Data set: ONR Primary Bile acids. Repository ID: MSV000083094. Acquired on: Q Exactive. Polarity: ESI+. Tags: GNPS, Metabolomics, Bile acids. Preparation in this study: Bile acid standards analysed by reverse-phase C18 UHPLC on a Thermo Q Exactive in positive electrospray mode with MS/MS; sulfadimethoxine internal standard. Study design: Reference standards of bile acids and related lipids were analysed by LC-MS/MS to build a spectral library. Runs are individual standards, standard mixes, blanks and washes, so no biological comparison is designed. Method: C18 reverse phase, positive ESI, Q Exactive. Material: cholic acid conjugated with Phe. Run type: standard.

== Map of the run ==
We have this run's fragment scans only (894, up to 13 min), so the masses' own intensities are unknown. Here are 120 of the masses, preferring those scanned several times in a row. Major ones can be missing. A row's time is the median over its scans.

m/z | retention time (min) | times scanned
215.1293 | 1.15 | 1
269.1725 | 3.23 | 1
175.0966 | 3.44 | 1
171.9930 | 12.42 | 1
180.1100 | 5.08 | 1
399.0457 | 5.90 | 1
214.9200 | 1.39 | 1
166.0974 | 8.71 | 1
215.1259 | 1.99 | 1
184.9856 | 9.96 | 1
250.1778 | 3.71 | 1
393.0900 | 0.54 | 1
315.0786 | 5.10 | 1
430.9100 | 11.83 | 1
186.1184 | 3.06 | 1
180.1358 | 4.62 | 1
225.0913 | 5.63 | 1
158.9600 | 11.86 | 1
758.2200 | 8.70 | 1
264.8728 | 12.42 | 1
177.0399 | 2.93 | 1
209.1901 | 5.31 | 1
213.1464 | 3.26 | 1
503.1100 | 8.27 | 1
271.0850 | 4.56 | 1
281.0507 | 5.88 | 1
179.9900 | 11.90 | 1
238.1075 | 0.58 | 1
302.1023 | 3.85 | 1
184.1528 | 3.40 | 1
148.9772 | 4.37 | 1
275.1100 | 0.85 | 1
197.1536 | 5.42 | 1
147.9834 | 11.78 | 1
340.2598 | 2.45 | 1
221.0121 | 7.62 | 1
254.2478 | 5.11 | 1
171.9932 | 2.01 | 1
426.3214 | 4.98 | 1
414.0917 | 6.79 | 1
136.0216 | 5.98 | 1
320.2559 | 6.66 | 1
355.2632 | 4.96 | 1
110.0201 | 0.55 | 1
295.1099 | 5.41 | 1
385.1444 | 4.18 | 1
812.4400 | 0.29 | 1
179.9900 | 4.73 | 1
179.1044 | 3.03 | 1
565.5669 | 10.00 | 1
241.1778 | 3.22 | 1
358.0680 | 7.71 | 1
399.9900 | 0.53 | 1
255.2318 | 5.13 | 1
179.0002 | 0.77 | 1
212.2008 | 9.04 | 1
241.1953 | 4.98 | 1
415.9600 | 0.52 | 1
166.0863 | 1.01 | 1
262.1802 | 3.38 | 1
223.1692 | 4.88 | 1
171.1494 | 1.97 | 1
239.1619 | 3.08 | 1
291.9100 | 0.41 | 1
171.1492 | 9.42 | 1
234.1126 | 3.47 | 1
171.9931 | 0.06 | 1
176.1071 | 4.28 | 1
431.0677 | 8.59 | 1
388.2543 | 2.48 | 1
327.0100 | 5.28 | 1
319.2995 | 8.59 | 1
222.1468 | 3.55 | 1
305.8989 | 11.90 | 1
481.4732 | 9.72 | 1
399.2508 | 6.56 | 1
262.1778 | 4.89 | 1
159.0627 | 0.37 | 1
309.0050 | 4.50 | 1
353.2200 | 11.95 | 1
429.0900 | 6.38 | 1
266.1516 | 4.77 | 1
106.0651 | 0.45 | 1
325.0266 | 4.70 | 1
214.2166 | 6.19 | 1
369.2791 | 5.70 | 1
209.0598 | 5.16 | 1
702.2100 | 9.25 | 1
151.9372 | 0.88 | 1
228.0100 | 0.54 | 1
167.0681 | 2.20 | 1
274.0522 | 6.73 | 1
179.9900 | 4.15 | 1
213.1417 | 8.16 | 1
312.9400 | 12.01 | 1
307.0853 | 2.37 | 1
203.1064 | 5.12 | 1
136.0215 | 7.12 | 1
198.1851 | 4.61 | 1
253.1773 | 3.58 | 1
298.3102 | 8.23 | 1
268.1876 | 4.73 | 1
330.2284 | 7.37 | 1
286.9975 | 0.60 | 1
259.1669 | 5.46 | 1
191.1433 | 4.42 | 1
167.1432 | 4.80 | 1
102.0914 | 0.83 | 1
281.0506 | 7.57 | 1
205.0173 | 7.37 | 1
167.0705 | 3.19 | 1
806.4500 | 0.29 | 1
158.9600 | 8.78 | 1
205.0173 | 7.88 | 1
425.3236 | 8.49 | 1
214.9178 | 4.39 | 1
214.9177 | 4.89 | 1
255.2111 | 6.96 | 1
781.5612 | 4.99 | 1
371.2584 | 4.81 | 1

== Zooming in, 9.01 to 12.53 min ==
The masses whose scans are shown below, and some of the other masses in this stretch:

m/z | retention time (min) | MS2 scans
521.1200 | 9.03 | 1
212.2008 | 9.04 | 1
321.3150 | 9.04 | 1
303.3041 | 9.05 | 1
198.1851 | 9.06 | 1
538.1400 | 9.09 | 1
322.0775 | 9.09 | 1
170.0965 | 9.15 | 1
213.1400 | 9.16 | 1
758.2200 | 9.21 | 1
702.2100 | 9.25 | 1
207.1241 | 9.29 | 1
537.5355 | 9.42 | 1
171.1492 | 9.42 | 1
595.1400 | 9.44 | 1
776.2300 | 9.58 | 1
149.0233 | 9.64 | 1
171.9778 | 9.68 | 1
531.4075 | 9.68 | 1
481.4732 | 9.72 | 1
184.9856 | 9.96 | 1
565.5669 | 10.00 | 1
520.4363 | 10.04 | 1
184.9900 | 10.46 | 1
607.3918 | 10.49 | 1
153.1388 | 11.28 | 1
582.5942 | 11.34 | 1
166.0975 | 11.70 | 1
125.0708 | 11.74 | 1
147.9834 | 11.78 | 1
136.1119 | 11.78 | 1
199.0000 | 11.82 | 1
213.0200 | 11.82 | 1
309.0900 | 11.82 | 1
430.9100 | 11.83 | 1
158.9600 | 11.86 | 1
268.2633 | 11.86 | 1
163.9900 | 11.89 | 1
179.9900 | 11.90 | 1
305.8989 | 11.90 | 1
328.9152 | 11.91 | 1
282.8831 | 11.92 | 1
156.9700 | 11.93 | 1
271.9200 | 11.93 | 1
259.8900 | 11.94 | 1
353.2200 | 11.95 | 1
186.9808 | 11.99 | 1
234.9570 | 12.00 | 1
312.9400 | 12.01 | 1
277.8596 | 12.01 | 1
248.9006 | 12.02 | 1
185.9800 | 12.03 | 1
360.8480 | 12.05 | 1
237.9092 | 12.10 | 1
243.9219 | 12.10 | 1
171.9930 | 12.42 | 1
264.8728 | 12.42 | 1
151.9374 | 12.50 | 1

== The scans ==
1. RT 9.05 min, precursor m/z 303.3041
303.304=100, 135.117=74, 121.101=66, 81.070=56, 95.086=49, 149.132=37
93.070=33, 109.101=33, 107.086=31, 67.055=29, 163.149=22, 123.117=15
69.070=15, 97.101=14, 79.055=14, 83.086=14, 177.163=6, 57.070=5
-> Composition C22H39+; not identified further. Confidence 0.98.
Annotated peaks: 303.304 C22H39+ (precursor) | 177.163 C13H21+ | 163.149 C12H19+ | 149.132 C11H17+ | 135.117 C10H15+ | 123.117 C9H15+ | 121.101 C9H13+ | 109.101 C8H13+ | 107.086 C8H11+ | 97.101 C7H13+ | 95.086 C7H11+ | 93.070 C7H9+ | 83.086 C6H11+ | 81.070 C6H9+ | 79.055 C6H7+ | 69.070 C5H9+ | 67.055 C5H7+ | 57.070 C4H9+
Chance of each structure for C22H40O [M+H-H2O]+: 2-ethyl-3-[(2Z,5Z)-octadeca-2,5-dienyl]oxirane, CCCCCCCCCCCCC=CCC=CCC1OC1CC, p=5% | CCC=CCC=CCC=CC(O)CCCCCCCCCCC (in silico), p=3% | 2-dodecyl-3-[(2Z,5Z)-octa-2,5-dienyl]oxirane, CCC=CCC=CCC1OC1CCCCCCCCCCCC, p=3% | none of these, p=89%

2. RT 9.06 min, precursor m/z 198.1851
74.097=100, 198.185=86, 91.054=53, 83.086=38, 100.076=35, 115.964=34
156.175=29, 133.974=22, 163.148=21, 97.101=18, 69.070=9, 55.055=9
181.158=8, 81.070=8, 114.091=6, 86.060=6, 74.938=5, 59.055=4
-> Composition C12H24NO+; not identified further. Confidence 0.99.
Annotated peaks: 198.185 C12H24NO+ (precursor) | 181.158 C12H21O+ | 163.148 C12H19+ | 156.175 C10H22N+ | 114.091 C6H12NO+ | 100.076 C5H10NO+ | 97.101 C7H13+ | 91.054 C7H7+ | 86.060 C4H8NO+ | 83.086 C6H11+ | 81.070 C6H9+ | 74.097 C4H12N+ | 69.070 C5H9+ | 55.055 C4H7+

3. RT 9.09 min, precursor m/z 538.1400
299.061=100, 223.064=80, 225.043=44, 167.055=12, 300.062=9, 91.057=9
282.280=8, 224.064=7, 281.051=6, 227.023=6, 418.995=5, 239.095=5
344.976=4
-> Reads as siloxane background ion. Confidence 0.95.

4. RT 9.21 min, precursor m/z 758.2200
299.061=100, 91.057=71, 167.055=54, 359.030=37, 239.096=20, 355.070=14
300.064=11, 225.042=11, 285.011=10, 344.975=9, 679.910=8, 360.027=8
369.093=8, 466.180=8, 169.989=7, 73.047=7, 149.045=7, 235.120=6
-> Reads as siloxane background ion. Confidence 0.95.

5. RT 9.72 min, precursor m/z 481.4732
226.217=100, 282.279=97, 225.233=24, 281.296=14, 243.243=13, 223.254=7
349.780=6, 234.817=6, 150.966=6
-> C30H61N2O2+; most likely C30H60N2O2 as [M+H]+. No structure assigned. Confidence 0.94.
Annotated peaks: 282.279 C18H36NO+ | 281.296 C18H37N2+ | 243.243 C14H31N2O+ | 226.217 C14H28NO+ | 225.233 C14H29N2+
Chance of each structure for C30H60N2O2 [M+H]+: CCCCCCCCCCCCCCCC(=O)NCCNC(=O)CCCCCCCCCCC (in silico), p=18% | none of these, p=82%

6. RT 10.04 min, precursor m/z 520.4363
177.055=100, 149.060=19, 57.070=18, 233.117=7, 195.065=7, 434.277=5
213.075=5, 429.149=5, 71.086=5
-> C32H58NO4+; most likely C32H54O4 as [M+NH4]+. No structure assigned. Confidence 0.99.
Annotated peaks: 233.117 C14H17O3+ | 195.065 C10H11O4+ | 177.055 C10H9O3+ | 149.060 C9H9O2+ | 71.086 C5H11+ | 57.070 C4H9+

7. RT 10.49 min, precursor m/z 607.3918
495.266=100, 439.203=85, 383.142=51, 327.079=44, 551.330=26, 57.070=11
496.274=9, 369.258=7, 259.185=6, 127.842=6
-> C38H56O4P+; most likely C38H55O4P as [M+H]+. No structure assigned. Confidence 0.97. Likely class: Organic phosphoric acids and derivatives.
Annotated peaks: 551.330 C34H48O4P+ | 495.266 C30H40O4P+ | 439.203 C26H32O4P+ | 383.142 C22H24O4P+ | 369.258 C28H33+ | 57.070 C4H9+
Chance of each structure for C38H55O4P [M+H]+: CC(C)(C)c1ccc(OP(=O)(Oc2ccc(C(C)(C)C)cc2C(C)(C)C)Oc2ccc(C(C)(C)C)cc2C(C)(C)C)cc1 (in silico), p=15% | (2-tert-butylphenyl) bis(2,4-ditert-butylphenyl) phosphate, CC(C)(C)c1ccc(OP(=O)(Oc2ccccc2C(C)(C)C)Oc2ccc(C(C)(C)C)cc2C(C)(C)C)c(C(C)(C)C)c1, p=14% | none of these, p=71%

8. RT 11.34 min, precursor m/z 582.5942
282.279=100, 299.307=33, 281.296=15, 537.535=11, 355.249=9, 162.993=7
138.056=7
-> [M+NH4]+ of C36H72N2O2; a weak lead is N-[2-(hexadecanoylamino)ethyl]octadecanamide, CCCCCCCCCCCCCCCCCC(=O)NCCNC(=O)CCCCCCCCCCCCCCC or something close to it. Confidence 0.64.
Annotated peaks: 537.535 C34H69N2O2+ | 299.307 C18H39N2O+ | 282.279 C18H36NO+ | 281.296 C18H37N2+

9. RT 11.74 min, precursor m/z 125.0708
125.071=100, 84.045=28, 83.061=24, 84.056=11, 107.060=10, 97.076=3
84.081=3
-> Composition C6H9N2O+; not identified further. Confidence 1.00.
Annotated peaks: 125.071 C6H9N2O+ (precursor) | 107.060 C6H7N2+ | 97.076 C5H9N2+ | 84.045 C4H6NO+ | 83.061 C4H7N2+

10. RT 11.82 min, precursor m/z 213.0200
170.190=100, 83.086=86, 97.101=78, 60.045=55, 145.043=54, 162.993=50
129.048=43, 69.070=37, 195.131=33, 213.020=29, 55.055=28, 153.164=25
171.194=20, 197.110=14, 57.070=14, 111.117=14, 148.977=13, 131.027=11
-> No formula scored well. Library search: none.

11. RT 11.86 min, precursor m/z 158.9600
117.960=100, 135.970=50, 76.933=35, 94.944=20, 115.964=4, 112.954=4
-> Reads as inorganic or metal-containing ion. Confidence 0.80.

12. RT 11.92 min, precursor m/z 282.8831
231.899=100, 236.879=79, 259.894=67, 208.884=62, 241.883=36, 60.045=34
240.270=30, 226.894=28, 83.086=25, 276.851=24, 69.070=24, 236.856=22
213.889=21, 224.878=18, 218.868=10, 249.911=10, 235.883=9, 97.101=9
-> Reads as inorganic or metal-containing ion. Confidence 0.80.

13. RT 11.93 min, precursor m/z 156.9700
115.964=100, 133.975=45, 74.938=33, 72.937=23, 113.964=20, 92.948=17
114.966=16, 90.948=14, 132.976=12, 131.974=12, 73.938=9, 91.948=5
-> Reads as inorganic or metal-containing ion. Confidence 0.80.

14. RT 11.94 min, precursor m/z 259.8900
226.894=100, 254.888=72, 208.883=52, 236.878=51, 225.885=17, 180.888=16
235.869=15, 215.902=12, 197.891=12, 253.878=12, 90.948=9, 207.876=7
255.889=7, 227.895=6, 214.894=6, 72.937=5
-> Reads as inorganic or metal-containing ion. Confidence 0.80.

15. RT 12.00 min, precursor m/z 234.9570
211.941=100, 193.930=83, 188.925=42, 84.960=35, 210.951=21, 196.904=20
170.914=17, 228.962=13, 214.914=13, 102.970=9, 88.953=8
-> Reads as inorganic or metal-containing ion. Confidence 0.80.

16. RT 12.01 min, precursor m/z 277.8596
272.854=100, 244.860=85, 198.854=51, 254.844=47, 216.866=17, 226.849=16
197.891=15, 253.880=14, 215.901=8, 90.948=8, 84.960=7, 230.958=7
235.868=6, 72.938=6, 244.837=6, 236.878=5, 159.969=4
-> Reads as inorganic or metal-containing ion. Confidence 0.80.

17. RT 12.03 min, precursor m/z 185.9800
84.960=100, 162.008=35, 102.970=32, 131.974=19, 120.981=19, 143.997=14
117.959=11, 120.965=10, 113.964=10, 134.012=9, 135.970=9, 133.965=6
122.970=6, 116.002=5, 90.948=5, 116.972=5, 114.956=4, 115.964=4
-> Reads as inorganic or metal-containing ion. Confidence 0.80.

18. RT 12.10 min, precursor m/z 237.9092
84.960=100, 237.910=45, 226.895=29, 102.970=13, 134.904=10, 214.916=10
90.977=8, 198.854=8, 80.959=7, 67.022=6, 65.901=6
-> Reads as inorganic or metal-containing ion. Confidence 0.80.

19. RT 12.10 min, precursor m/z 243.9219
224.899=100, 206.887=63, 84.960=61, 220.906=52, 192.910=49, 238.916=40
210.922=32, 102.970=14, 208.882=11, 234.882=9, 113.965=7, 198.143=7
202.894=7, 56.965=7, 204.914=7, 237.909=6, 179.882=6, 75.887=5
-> Reads as inorganic or metal-containing ion. Confidence 0.80.

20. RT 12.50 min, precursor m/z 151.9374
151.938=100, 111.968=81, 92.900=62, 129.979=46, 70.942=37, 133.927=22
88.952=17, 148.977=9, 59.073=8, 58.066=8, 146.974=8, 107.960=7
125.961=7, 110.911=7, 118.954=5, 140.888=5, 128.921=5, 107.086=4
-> Reads as inorganic or metal-containing ion. Confidence 0.80.

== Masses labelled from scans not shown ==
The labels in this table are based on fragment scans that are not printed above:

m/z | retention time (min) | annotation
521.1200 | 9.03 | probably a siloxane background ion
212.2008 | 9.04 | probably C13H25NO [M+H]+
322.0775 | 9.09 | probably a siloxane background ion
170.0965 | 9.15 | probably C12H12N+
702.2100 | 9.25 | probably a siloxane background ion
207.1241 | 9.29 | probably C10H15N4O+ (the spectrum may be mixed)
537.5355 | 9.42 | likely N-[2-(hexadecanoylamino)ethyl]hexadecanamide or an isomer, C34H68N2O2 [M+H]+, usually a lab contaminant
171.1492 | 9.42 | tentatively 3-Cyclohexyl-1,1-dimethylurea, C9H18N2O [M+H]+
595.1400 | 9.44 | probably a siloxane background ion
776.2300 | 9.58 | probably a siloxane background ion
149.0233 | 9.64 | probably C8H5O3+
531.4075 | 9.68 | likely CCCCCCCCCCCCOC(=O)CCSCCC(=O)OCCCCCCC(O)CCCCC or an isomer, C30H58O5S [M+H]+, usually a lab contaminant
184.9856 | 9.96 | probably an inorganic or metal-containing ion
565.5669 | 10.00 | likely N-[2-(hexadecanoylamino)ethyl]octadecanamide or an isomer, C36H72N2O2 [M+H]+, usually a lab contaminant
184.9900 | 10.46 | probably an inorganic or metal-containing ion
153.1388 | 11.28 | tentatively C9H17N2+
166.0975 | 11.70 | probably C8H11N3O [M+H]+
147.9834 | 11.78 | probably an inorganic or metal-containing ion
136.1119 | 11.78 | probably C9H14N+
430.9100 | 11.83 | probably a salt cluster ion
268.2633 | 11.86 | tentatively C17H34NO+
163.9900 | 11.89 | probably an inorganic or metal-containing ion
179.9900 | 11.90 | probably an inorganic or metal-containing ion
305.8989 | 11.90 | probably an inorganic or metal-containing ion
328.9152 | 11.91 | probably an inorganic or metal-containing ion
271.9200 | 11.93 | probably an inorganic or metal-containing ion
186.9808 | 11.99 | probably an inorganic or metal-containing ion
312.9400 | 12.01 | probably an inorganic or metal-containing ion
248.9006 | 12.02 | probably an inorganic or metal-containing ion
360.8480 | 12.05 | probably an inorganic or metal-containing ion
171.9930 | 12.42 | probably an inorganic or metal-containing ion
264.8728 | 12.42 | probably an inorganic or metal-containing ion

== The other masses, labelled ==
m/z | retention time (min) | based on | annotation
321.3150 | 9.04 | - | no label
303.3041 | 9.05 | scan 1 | C22H39+
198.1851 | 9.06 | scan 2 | C12H24NO+
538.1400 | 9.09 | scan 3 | probably a siloxane background ion
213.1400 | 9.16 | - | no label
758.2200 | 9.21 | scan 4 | probably a siloxane background ion
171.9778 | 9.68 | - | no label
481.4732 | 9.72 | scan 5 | probably C30H60N2O2 [M+H]+
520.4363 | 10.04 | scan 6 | probably C32H54O4 [M+NH4]+
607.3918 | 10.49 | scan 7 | probably C38H55O4P [M+H]+
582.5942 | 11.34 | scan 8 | tentatively N-[2-(hexadecanoylamino)ethyl]octadecanamide or an isomer, C36H72N2O2 [M+NH4]+, usually a lab contaminant
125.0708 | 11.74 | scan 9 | C6H9N2O+
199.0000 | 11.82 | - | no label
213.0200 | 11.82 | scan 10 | no label
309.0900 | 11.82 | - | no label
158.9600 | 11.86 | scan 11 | probably an inorganic or metal-containing ion
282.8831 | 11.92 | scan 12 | probably an inorganic or metal-containing ion
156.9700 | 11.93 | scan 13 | probably an inorganic or metal-containing ion
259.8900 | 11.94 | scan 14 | probably an inorganic or metal-containing ion
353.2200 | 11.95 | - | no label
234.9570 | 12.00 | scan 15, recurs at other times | probably an inorganic or metal-containing ion (perhaps background, or a peak's tail)
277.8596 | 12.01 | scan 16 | probably an inorganic or metal-containing ion
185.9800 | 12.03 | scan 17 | probably an inorganic or metal-containing ion
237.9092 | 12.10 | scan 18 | probably an inorganic or metal-containing ion
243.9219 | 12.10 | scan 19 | probably an inorganic or metal-containing ion
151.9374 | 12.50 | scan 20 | probably an inorganic or metal-containing ion